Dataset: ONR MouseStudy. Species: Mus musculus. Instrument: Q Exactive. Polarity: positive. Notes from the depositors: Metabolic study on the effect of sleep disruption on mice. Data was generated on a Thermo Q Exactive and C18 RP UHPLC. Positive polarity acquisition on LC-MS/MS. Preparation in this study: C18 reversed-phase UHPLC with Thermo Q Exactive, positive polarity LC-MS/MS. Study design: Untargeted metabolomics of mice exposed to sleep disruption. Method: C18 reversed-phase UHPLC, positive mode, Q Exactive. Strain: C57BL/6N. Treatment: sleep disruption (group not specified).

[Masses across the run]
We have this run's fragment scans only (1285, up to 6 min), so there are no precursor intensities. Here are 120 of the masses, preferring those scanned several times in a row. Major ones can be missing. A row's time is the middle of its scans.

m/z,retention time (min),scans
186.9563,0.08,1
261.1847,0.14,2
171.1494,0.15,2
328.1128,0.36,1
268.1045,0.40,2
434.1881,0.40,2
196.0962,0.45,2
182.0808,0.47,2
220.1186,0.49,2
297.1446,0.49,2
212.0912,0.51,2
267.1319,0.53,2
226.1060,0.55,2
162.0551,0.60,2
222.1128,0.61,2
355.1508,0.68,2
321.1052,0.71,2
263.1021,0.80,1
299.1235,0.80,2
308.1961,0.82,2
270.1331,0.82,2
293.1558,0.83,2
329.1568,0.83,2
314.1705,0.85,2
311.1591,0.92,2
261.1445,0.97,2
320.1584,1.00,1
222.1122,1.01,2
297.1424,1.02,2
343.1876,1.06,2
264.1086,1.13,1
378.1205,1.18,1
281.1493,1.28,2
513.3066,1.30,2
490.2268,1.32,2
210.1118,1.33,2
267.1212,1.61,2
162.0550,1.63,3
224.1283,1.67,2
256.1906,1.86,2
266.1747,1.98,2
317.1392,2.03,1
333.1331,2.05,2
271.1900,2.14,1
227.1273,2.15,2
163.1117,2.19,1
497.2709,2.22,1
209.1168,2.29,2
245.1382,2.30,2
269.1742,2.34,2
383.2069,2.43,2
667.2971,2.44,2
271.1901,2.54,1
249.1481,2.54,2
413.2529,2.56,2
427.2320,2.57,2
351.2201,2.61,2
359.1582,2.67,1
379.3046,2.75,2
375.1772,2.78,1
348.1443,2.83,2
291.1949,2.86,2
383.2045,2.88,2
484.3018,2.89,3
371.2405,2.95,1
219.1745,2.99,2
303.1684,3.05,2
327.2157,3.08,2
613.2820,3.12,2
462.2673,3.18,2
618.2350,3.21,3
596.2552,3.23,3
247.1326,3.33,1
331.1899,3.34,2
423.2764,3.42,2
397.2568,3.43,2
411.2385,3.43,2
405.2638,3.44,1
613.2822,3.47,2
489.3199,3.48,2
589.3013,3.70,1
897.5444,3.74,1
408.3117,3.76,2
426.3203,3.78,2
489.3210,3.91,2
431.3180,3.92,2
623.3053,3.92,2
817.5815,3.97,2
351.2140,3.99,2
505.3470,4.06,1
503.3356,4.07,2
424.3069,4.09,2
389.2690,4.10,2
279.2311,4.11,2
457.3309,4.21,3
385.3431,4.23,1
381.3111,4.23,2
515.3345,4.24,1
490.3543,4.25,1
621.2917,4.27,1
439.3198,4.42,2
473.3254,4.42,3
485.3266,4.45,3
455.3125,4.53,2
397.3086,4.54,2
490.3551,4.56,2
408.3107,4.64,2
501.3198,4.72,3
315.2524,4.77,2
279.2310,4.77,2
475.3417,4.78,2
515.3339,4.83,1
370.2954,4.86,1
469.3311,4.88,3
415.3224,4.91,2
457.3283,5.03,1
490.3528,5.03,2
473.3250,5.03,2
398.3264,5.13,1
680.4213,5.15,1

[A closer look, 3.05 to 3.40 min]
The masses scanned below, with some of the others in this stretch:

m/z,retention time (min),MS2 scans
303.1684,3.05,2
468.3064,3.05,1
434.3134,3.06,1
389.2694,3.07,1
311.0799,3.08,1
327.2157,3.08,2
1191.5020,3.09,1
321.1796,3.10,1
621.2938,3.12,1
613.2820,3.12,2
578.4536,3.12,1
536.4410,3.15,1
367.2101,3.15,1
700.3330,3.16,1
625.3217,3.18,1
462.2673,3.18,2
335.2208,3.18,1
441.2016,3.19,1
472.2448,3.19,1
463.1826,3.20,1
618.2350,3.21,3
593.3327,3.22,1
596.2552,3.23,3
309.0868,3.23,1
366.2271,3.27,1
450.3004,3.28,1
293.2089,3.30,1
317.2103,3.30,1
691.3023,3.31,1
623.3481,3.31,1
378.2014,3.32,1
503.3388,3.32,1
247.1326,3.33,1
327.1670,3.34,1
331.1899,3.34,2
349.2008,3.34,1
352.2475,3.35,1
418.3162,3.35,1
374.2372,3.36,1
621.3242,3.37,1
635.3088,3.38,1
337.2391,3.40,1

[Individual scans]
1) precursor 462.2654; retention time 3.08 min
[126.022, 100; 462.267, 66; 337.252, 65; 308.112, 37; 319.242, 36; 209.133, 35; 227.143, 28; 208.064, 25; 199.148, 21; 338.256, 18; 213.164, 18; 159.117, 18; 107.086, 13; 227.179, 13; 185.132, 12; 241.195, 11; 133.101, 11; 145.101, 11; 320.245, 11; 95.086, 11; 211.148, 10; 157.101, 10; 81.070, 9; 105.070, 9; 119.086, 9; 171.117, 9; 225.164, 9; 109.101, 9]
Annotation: Ion formula probably C26H40NO4S+. Possibly formed in the source.
Peaks:
- 462.267 precursor
- 337.252 C24H33O+
- 319.242 C24H31+
- 241.195 C18H25+
- 227.179 C17H23+
- 227.143 C16H19O+
- 225.164 C17H21+
- 213.164 C16H21+
- 211.148 C16H19+
- 209.133 C16H17+
- 208.064 C7H14NO4S+
- 199.148 C15H19+
- 185.132 C14H17+
- 171.117 C13H15+
- 159.117 C12H15+
- 157.101 C12H13+
- 145.101 C11H13+
- 126.022 C2H8NO3S+
- 119.086 C9H11+
- 109.101 C8H13+
- 107.086 C8H11+
- 105.070 C8H9+
- 95.086 C7H11+
- 81.070 C6H9+

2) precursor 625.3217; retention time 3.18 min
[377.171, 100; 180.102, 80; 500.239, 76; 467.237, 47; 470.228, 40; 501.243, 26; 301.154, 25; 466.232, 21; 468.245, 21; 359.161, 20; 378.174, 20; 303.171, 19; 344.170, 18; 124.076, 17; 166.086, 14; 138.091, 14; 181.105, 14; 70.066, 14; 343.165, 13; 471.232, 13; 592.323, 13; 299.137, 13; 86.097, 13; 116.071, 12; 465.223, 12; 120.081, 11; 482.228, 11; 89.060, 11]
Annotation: Ion C33H45N4O8+, likely [M+H]+ of C33H44N4O8; structure open. Class: Tetrapyrroles and derivatives.
Peaks:
- 500.239 C26H34N3O7+
- 482.228 C26H32N3O6+
- 470.228 C25H32N3O6+
- 468.245 C23H36N2O8+•
- 467.237 C23H35N2O8+
- 466.232 C26H32N3O5+
- 465.223 C23H33N2O8+
- 377.171 C19H25N2O6+
- 359.161 C19H23N2O5+
- 344.170 C16H26NO7+
- 343.165 C19H23N2O4+
- 303.171 C17H23N2O3+
- 301.154 C17H21N2O3+
- 180.102 C10H14NO2+
- 166.086 C9H12NO2+
- 138.091 C8H12NO+
- 124.076 C7H10NO+
- 120.081 C8H10N+
- 116.071 C5H10NO2+
- 86.097 C5H12N+
- 70.066 C4H8N+

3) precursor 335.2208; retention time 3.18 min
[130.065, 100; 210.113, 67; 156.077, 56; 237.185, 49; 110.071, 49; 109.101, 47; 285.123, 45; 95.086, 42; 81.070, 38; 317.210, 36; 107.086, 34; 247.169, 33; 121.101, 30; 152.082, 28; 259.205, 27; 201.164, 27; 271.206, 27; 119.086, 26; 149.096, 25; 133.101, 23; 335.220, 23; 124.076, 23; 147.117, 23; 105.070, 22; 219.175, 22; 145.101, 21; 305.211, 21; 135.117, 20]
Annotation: Ion formula probably C20H31O4+.
Peaks:
- 335.220 precursor
- 317.210 C20H29O3+ (H2O lost)
- 305.211 C19H29O3+ (CH2O lost)
- 271.206 C19H27O+ (CH2O2 + H2O lost)
- 259.205 C18H27O+ (C2H4O3 lost)
- 247.169 C16H23O2+ (C4H8O2 lost)
- 237.185 C15H25O2+ (C5H6O2 lost)
- 219.175 C15H23O+
- 201.164 C15H21+
- 149.096 C10H13O+
- 147.117 C11H15+
- 145.101 C11H13+
- 135.117 C10H15+
- 119.086 C9H11+
- 109.101 C8H13+
- 107.086 C8H11+
- 105.070 C8H9+
- 95.086 C7H11+
- 81.070 C6H9+

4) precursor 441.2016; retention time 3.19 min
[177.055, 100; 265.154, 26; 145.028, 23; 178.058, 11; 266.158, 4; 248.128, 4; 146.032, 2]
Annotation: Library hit: Diferuloyl putrescine; C24H28N2O6; [M+H]+; Oc1ccc(C=CC(=O)NCCCCNC(=O)C=Cc2ccc(O)c(OC)c2)cc1OC.
Peaks:
- 265.154 C14H21N2O3+ (*NCCCCNC(=O)C=Cc1ccc(O)c(OC)c1)
- 248.128 C14H18NO3+ (*CCCCNC(=O)C=Cc1ccc(O)c(OC)c1)
- 177.055 C10H9O3+ feruloyl acylium
- 145.028 C9H5O2+

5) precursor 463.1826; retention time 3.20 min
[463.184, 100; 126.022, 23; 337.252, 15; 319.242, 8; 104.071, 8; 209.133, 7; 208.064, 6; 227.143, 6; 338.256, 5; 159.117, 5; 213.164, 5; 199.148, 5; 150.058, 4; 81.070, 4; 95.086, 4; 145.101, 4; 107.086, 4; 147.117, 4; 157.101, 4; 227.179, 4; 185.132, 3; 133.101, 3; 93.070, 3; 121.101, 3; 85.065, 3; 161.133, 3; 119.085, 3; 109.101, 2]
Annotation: Elutes with scan 4, and together they fit one molecule, C24H28N2O6, as [M+H]+ there and [M+Na]+ here. Tentatively Diferuloyl putrescine, COc1cc(C=CC(=O)NCCCCNC(=O)C=Cc2ccc(O)c(OC)c2)ccc1O (C24H28N2O6, [M+Na]+). This scan alone may not settle the call.
Ranked candidates for C24H28N2O6 [M+Na]+:
- Diferuloyl putrescine, COc1cc(C=CC(=O)NCCCCNC(=O)C=Cc2ccc(O)c(OC)c2)ccc1O 61%
- COc1ccc(C=CC(=O)NCCCCNC(=O)C=Cc2ccc(OC)c(O)c2)cc1O 4%
- none of these 35%
Peaks:
- 463.184 precursor
- 227.179 C17H23+
- 227.143 C16H19O+
- 213.164 C16H21+
- 209.133 C16H17+
- 208.064 C13H8N2O+•
- 199.148 C15H19+
- 185.132 C14H17+
- 161.133 C12H17+
- 159.117 C12H15+
- 157.101 C12H13+
- 147.117 C11H15+
- 145.101 C11H13+
- 119.085 C9H11+
- 109.101 C8H13+
- 107.086 C8H11+
- 104.071 C4H10NO2+
- 95.086 C7H11+
- 93.070 C7H9+
- 85.065 C5H9O+
- 81.070 C6H9+

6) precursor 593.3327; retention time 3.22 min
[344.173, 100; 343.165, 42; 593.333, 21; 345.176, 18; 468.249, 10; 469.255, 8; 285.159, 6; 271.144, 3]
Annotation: Ion C33H45N4O6+, likely [M+H]+ of C33H44N4O6; structure open. Class: Tetrapyrroles and derivatives.
Ranked candidates for C33H44N4O6 [M+H]+:
- CCC1=C(C)C(Cc2[nH]c(C=C3N=C(CC4NC(=O)C(C)C4CC)C(C)=C3CCC(=O)O)c(CCC(=O)O)c2C)NC1=O (in silico) 16%
- none of these 84%
Peaks:
- 593.333 precursor
- 468.249 C26H34N3O5+
- 344.173 C19H24N2O4+•
- 343.165 C19H23N2O4+
- 285.159 C17H21N2O2+

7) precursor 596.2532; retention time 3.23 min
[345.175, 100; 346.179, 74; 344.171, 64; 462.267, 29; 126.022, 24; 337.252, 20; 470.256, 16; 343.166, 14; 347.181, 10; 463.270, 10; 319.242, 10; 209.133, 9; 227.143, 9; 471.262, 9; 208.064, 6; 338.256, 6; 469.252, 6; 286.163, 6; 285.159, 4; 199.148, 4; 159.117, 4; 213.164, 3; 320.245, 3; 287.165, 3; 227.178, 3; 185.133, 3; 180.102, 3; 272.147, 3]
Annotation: [M+H]+ of C26H45NO10S2; a weak lead is 3-Sulfocholyltaurine, CC(CCC(=O)NCCS(=O)(=O)O)C1CCC2C3C(O)CC4CC(OS(=O)(=O)O)CCC4(C)C3CC(O)C12C or something close to it. Class: Steroids and steroid derivatives.
Ranked candidates for C26H45NO10S2 [M+H]+:
- 3-Sulfocholyltaurine, CC(CCC(=O)NCCS(=O)(=O)O)C1CCC2C3C(O)CC4CC(OS(=O)(=O)O)CCC4(C)C3CC(O)C12C 13%
- CC(CCC(=O)NCCS(=O)(=O)O)C1CCC2C3C(OS(=O)(=O)O)CC4CC(O)CCC4(C)C3CC(O)C12C 6%
- CC(CCC(=O)NCCS(=O)(=O)O)C1CCC2C3C(OS(=O)(=O)O)C(O)C4CC(O)CCC4(C)C3CCC12C 3%
- none of these 78%
Peaks:
- 470.256 C24H40NO6S+
- 462.267 C22H40NO9+
- 337.252 C24H33O+
- 319.242 C24H31+
- 286.163 C18H24NS+
- 227.143 C16H19O+
- 209.133 C16H17+
- 208.064 C7H14NO4S+
- 199.148 C15H19+
- 126.022 C2H8NO3S+

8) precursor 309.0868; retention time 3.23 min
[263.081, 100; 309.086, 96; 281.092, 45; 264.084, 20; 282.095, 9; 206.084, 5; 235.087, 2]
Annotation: [M+H]+ of C17H12N2O4, probably Flazin, O=C(O)c1cc2c([nH]c3ccccc32)c(-c2ccc(CO)o2)n1.
Ranked candidates for C17H12N2O4 [M+H]+:
- Flazin, O=C(O)c1cc2c([nH]c3ccccc32)c(-c2ccc(CO)o2)n1 75%
- none of these 25%
Peaks:
- 309.086 precursor
- 281.092 C16H13N2O3+ (CO lost)
- 263.081 C16H11N2O2+ (CH2O2 lost)

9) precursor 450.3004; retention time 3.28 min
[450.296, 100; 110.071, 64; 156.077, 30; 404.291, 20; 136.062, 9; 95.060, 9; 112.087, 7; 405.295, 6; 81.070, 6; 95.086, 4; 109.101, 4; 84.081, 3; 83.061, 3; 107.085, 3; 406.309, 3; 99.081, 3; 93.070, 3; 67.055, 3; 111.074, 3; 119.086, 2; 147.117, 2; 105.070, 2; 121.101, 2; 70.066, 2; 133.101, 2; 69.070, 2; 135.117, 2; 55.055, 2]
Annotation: Low-mass fragments fit 109.101 C8H13+, 107.085 C8H11+, 95.086 C7H11+, 95.060 C5H7N2+, 84.081 C5H10N+, 83.061 C4H7N2+, 81.070 C6H9+.

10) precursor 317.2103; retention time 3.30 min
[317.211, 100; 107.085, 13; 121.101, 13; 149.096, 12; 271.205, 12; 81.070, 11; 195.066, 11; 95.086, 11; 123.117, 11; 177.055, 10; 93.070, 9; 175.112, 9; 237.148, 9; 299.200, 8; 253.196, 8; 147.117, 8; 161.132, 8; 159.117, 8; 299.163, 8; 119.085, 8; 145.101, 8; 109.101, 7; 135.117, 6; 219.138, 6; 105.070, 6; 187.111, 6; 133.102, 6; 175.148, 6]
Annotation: Ion C20H29O3+, likely [M+H]+ of C20H28O3; structure open. Class: Prenol lipids.
Ranked candidates for C20H28O3 [M+H]+:
- C=CC1(C)CC2CCC3C(C)(C(=O)O)CCCC3(C)C2=CC1=O 13%
- 7-oxo-13-epi-pimara-8,15-dien-18-oic acid, C=CC1(C)CCC2=C(C1)C(=O)CC1C(C)(C(=O)O)CCCC21C 5%
- none of these 82%
Peaks:
- 317.211 precursor
- 299.200 C20H27O2+ (H2O lost)
- 271.205 C19H27O+ (CH2O2 lost)
- 253.196 C19H25+ (CH2O2 + H2O lost)
- 237.148 C14H21O3+ (C6H8 lost)
- 219.138 C14H19O2+ (C6H10O lost)
- 187.111 C13H15O+
- 177.055 C10H9O3+
- 175.148 C13H19+
- 175.112 C12H15O+
- 161.132 C12H17+
- 159.117 C12H15+
- 149.096 C10H13O+
- 147.117 C11H15+
- 145.101 C11H13+
- 135.117 C10H15+
- 123.117 C9H15+
- 119.085 C9H11+
- 109.101 C8H13+
- 107.085 C8H11+
- 105.070 C8H9+
- 95.086 C7H11+
- 93.070 C7H9+
- 81.070 C6H9+

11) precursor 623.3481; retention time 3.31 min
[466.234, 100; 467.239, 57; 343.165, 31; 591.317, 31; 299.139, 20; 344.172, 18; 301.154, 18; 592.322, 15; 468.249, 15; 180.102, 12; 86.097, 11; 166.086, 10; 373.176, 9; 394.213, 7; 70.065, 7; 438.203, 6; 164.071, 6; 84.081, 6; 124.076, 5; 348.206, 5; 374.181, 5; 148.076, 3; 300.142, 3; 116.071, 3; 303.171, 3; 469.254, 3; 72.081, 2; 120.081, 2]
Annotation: Ion formula probably C34H47N4O7+.
Peaks:
- 591.317 C33H43N4O6+ (CH4O lost)
- 468.249 C26H34N3O5+
- 467.239 C26H33N3O5+•
- 466.234 C26H32N3O5+
- 438.203 C24H28N3O5+
- 394.213 C23H28N3O3+
- 373.176 C20H25N2O5+
- 348.206 C22H26N3O+
- 344.172 C16H26NO7+
- 343.165 C19H23N2O4+
- 301.154 C17H21N2O3+
- 299.139 C17H19N2O3+
- 180.102 C10H14NO2+
- 166.086 C9H12NO2+
- 164.071 C9H10NO2+
- 124.076 C7H10NO+
- 86.097 C5H12N+
- 84.081 C5H10N+
- 70.065 C4H8N+

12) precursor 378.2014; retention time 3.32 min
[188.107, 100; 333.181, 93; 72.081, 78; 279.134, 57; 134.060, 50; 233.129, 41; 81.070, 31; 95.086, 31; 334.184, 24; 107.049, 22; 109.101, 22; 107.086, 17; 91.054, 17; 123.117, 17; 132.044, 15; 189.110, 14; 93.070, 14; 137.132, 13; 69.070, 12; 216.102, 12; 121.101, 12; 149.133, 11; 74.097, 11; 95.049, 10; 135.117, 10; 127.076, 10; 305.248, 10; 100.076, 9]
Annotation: Formula candidates: C19H28N3O5+ 0.16. Precursor loses CH3NO to 333.181. Low-mass fragments fit 149.133 C11H17+, 137.132 C10H17+, 135.117 C10H15+, 123.117 C9H15+, 109.101 C8H13+, 107.086 C8H11+, 95.086 C7H11+, 93.070 C7H9+, 91.054 C7H7+, 81.070 C6H9+, 74.097 C4H12N+, 72.081 C4H10N+, 69.070 C5H9+. Commonly read as 91.054 (benzyl or tropylium), though other structures fit.

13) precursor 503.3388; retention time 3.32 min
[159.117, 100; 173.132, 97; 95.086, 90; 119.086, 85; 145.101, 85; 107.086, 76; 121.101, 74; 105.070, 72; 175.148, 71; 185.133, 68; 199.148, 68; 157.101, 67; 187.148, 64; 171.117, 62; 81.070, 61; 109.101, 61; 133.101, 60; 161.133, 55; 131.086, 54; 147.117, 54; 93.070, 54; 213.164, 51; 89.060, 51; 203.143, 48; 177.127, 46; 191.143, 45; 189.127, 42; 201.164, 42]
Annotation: Ion C30H47O6+, likely [M+H]+ of C30H46O6; structure open.
Peaks:
- 213.164 C16H21+
- 203.143 C14H19O+
- 201.164 C15H21+
- 199.148 C15H19+
- 191.143 C13H19O+
- 189.127 C13H17O+
- 187.148 C14H19+
- 185.133 C14H17+
- 177.127 C12H17O+
- 175.148 C13H19+
- 173.132 C13H17+
- 171.117 C13H15+
- 161.133 C12H17+
- 159.117 C12H15+
- 157.101 C12H13+
- 147.117 C11H15+
- 145.101 C11H13+
- 131.086 C10H11+
- 119.086 C9H11+
- 109.101 C8H13+
- 107.086 C8H11+
- 105.070 C8H9+
- 95.086 C7H11+
- 93.070 C7H9+
- 81.070 C6H9+

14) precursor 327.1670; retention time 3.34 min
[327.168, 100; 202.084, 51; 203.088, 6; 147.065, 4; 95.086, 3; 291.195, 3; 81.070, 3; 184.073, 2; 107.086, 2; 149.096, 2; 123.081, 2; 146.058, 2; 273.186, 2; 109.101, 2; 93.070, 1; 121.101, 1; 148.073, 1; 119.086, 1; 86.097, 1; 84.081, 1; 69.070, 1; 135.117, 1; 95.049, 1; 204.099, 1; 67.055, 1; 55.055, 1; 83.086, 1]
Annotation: Low-mass fragments fit 95.086 C7H11+, 81.070 C6H9+.

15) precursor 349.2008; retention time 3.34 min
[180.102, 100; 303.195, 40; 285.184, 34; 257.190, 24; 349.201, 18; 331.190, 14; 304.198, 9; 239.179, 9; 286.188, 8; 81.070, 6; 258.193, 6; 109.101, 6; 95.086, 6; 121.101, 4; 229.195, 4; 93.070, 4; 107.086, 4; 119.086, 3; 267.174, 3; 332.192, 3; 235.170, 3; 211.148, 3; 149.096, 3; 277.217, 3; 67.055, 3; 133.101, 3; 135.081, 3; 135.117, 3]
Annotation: Ion C20H29O5+, likely [M+H]+ of C20H28O5; structure open.
Ranked candidates for C20H28O5 [M+H]+:
- Gibberellin A53, C=C1CC23CC1(O)CCC2C1(C)CCCC(C)(C(=O)O)C1C3C(=O)O 9%
- C=C1CC23CC1CCC2C1(CO)CCCC(C)(C(=O)O)C1C3C(=O)O 7%
- C=C1CC2(C=O)CC1CCC2C1(C)CCCC(C)(C(=O)O)C1C(=O)O 3%
- none of these 81%
Peaks:
- 349.201 precursor
- 331.190 C20H27O4+ (H2O lost)
- 303.195 C19H27O3+ (CH2O2 lost)
- 285.184 C19H25O2+ (CH2O2 + H2O lost)
- 257.190 C18H25O+ (C2H4O4 lost)
- 239.179 C18H23+
- 229.195 C17H25+
- 109.101 C8H13+
- 95.086 C7H11+
- 81.070 C6H9+

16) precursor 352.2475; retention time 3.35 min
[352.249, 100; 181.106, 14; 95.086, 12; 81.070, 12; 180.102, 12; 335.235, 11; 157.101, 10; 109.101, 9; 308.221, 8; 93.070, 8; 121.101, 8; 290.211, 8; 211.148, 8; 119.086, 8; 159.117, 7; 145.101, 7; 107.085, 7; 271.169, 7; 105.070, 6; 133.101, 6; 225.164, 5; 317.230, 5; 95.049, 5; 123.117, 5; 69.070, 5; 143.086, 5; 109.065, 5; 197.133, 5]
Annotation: Ion formula probably C20H34NO4+.
Peaks:
- 352.249 precursor
- 308.221 C18H30NO3+ (C2H4O lost)
- 290.211 C18H28NO2+ (C2H6O2 lost)
- 271.169 C18H23O2+
- 225.164 C17H21+
- 180.102 C10H14NO2+
- 159.117 C12H15+
- 157.101 C12H13+
- 145.101 C11H13+
- 143.086 C11H11+
- 123.117 C9H15+
- 119.086 C9H11+
- 109.101 C8H13+
- 109.065 C7H9O+
- 107.085 C8H11+
- 105.070 C8H9+
- 95.086 C7H11+
- 95.049 C6H7O+
- 93.070 C7H9+
- 81.070 C6H9+
- 69.070 C5H9+

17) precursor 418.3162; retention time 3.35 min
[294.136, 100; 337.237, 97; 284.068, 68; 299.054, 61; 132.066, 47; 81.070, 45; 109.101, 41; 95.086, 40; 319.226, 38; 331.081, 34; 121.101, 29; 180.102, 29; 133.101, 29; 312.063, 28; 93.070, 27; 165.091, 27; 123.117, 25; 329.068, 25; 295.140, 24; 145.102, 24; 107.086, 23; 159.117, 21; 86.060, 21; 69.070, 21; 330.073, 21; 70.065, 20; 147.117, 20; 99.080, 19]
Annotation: Low-mass fragments fit 159.117 C12H15+, 147.117 C11H15+, 145.102 C11H13+, 132.066 C5H10NO3+, 123.117 C9H15+, 109.101 C8H13+, 107.086 C8H11+, 95.086 C7H11+, 93.070 C7H9+, 86.060 C4H8NO+, 81.070 C6H9+, 70.065 C4H8N+, 69.070 C5H9+. Commonly read as 70.065 (proline immonium), though other structures fit.

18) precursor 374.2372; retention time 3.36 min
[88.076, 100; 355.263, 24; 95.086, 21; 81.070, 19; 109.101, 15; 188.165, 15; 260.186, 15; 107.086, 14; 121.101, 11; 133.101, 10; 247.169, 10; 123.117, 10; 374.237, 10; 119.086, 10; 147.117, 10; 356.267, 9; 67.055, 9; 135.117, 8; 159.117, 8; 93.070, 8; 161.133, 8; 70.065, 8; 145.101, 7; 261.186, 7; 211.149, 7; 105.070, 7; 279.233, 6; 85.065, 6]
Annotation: Formula candidates: C19H36NO4S+ 0.16. Low-mass fragments fit 161.133 C12H17+, 159.117 C12H15+, 147.117 C11H15+, 145.101 C11H13+, 135.117 C10H15+, 123.117 C9H15+, 119.086 C9H11+, 109.101 C8H13+, 107.086 C8H11+, 105.070 C8H9+, 95.086 C7H11+, 93.070 C7H9+, 88.076 C4H10NO+, 81.070 C6H9+, 70.065 C4H8N+, 67.055 C5H7+.

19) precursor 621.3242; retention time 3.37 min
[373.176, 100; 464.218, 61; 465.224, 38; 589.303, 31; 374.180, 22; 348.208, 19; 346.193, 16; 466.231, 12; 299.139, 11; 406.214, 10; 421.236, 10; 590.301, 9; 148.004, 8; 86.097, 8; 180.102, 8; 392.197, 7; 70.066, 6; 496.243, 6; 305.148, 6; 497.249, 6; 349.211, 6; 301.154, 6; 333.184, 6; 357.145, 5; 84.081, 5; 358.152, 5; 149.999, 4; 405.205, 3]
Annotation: Ion formula probably C34H45N4O7+.
Peaks:
- 589.303 C33H41N4O6+ (CH4O lost)
- 496.243 C27H34N3O6+
- 466.231 C26H32N3O5+
- 465.224 C26H31N3O5+•
- 464.218 C26H30N3O5+
- 392.197 C23H26N3O3+
- 373.176 C20H25N2O5+
- 357.145 C19H21N2O5+
- 348.208 C22H26N3O+
- 333.184 C23H25O2+
- 305.148 C16H21N2O4+
- 301.154 C17H21N2O3+
- 299.139 C17H19N2O3+
- 180.102 C10H14NO2+
- 86.097 C5H12N+
- 84.081 C5H10N+
- 70.066 C4H8N+

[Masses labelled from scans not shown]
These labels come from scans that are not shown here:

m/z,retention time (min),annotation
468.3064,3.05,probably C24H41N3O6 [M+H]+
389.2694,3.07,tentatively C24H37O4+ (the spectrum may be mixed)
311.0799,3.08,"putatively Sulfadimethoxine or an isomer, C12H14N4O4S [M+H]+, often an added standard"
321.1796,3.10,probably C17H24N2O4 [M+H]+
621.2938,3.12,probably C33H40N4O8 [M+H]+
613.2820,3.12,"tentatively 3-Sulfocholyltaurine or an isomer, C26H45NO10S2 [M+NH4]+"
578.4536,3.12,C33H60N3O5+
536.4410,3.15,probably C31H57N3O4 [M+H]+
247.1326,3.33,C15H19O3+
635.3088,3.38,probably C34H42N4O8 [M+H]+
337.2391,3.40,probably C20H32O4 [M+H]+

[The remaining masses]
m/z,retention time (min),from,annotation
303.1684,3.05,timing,probably [M+H-H2O]+ of the molecule that gives 321.1796 (C17H24N2O4)
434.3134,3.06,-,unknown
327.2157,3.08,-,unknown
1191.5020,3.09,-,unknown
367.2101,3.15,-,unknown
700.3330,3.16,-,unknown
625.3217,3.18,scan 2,probably C33H44N4O8 [M+H]+
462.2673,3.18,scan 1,tentatively C26H40NO4S+
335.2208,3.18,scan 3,tentatively C20H31O4+
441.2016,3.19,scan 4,"putatively Diferuloyl putrescine, C24H28N2O6 [M+H]+"
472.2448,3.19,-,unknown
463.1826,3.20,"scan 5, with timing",probably [M+Na]+ of the molecule that gives 441.2016 (putatively Diferuloyl putrescine)
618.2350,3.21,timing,probably [M+Na]+ of the molecule that gives 596.2552 (tentatively 3-Sulfocholyltaurine or an isomer)
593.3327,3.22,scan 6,probably C33H44N4O6 [M+H]+
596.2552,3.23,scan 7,"tentatively 3-Sulfocholyltaurine or an isomer, C26H45NO10S2 [M+H]+"
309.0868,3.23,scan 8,"likely Flazin, C17H12N2O4 [M+H]+"
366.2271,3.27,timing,probably [M+NH4]+ of the molecule that gives 349.2008 (C20H28O5)
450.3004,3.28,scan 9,unknown
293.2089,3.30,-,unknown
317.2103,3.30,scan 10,probably C20H28O3 [M+H]+
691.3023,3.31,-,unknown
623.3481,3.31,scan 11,tentatively C34H47N4O7+
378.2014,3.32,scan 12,unknown
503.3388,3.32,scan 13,probably C30H46O6 [M+H]+
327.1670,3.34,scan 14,unknown
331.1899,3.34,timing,probably [M+H-H2O]+ of the molecule that gives 349.2008 (C20H28O5)
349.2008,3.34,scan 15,probably C20H28O5 [M+H]+
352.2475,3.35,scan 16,tentatively C20H34NO4+
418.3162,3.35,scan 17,unknown
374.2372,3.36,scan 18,unknown
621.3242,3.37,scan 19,tentatively C34H45N4O7+

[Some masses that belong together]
- At 3.10 min, 2 masses probably come from one molecule, C17H24N2O4: 321.1796 [M+H]+ and 303.1684 [M+H-H2O]+.
- At 3.19 min, 2 masses probably come from one molecule, putatively Diferuloyl putrescine (C24H28N2O6): 441.2016 [M+H]+ and 463.1826 [M+Na]+.
- At 3.23 min, 2 masses probably come from one molecule, tentatively 3-Sulfocholyltaurine or an isomer (C26H45NO10S2): 596.2552 [M+H]+ and 618.2350 [M+Na]+.
- At 3.34 min, 3 masses probably come from one molecule, C20H28O5: 349.2008 [M+H]+, 366.2271 [M+NH4]+ and 331.1899 [M+H-H2O]+.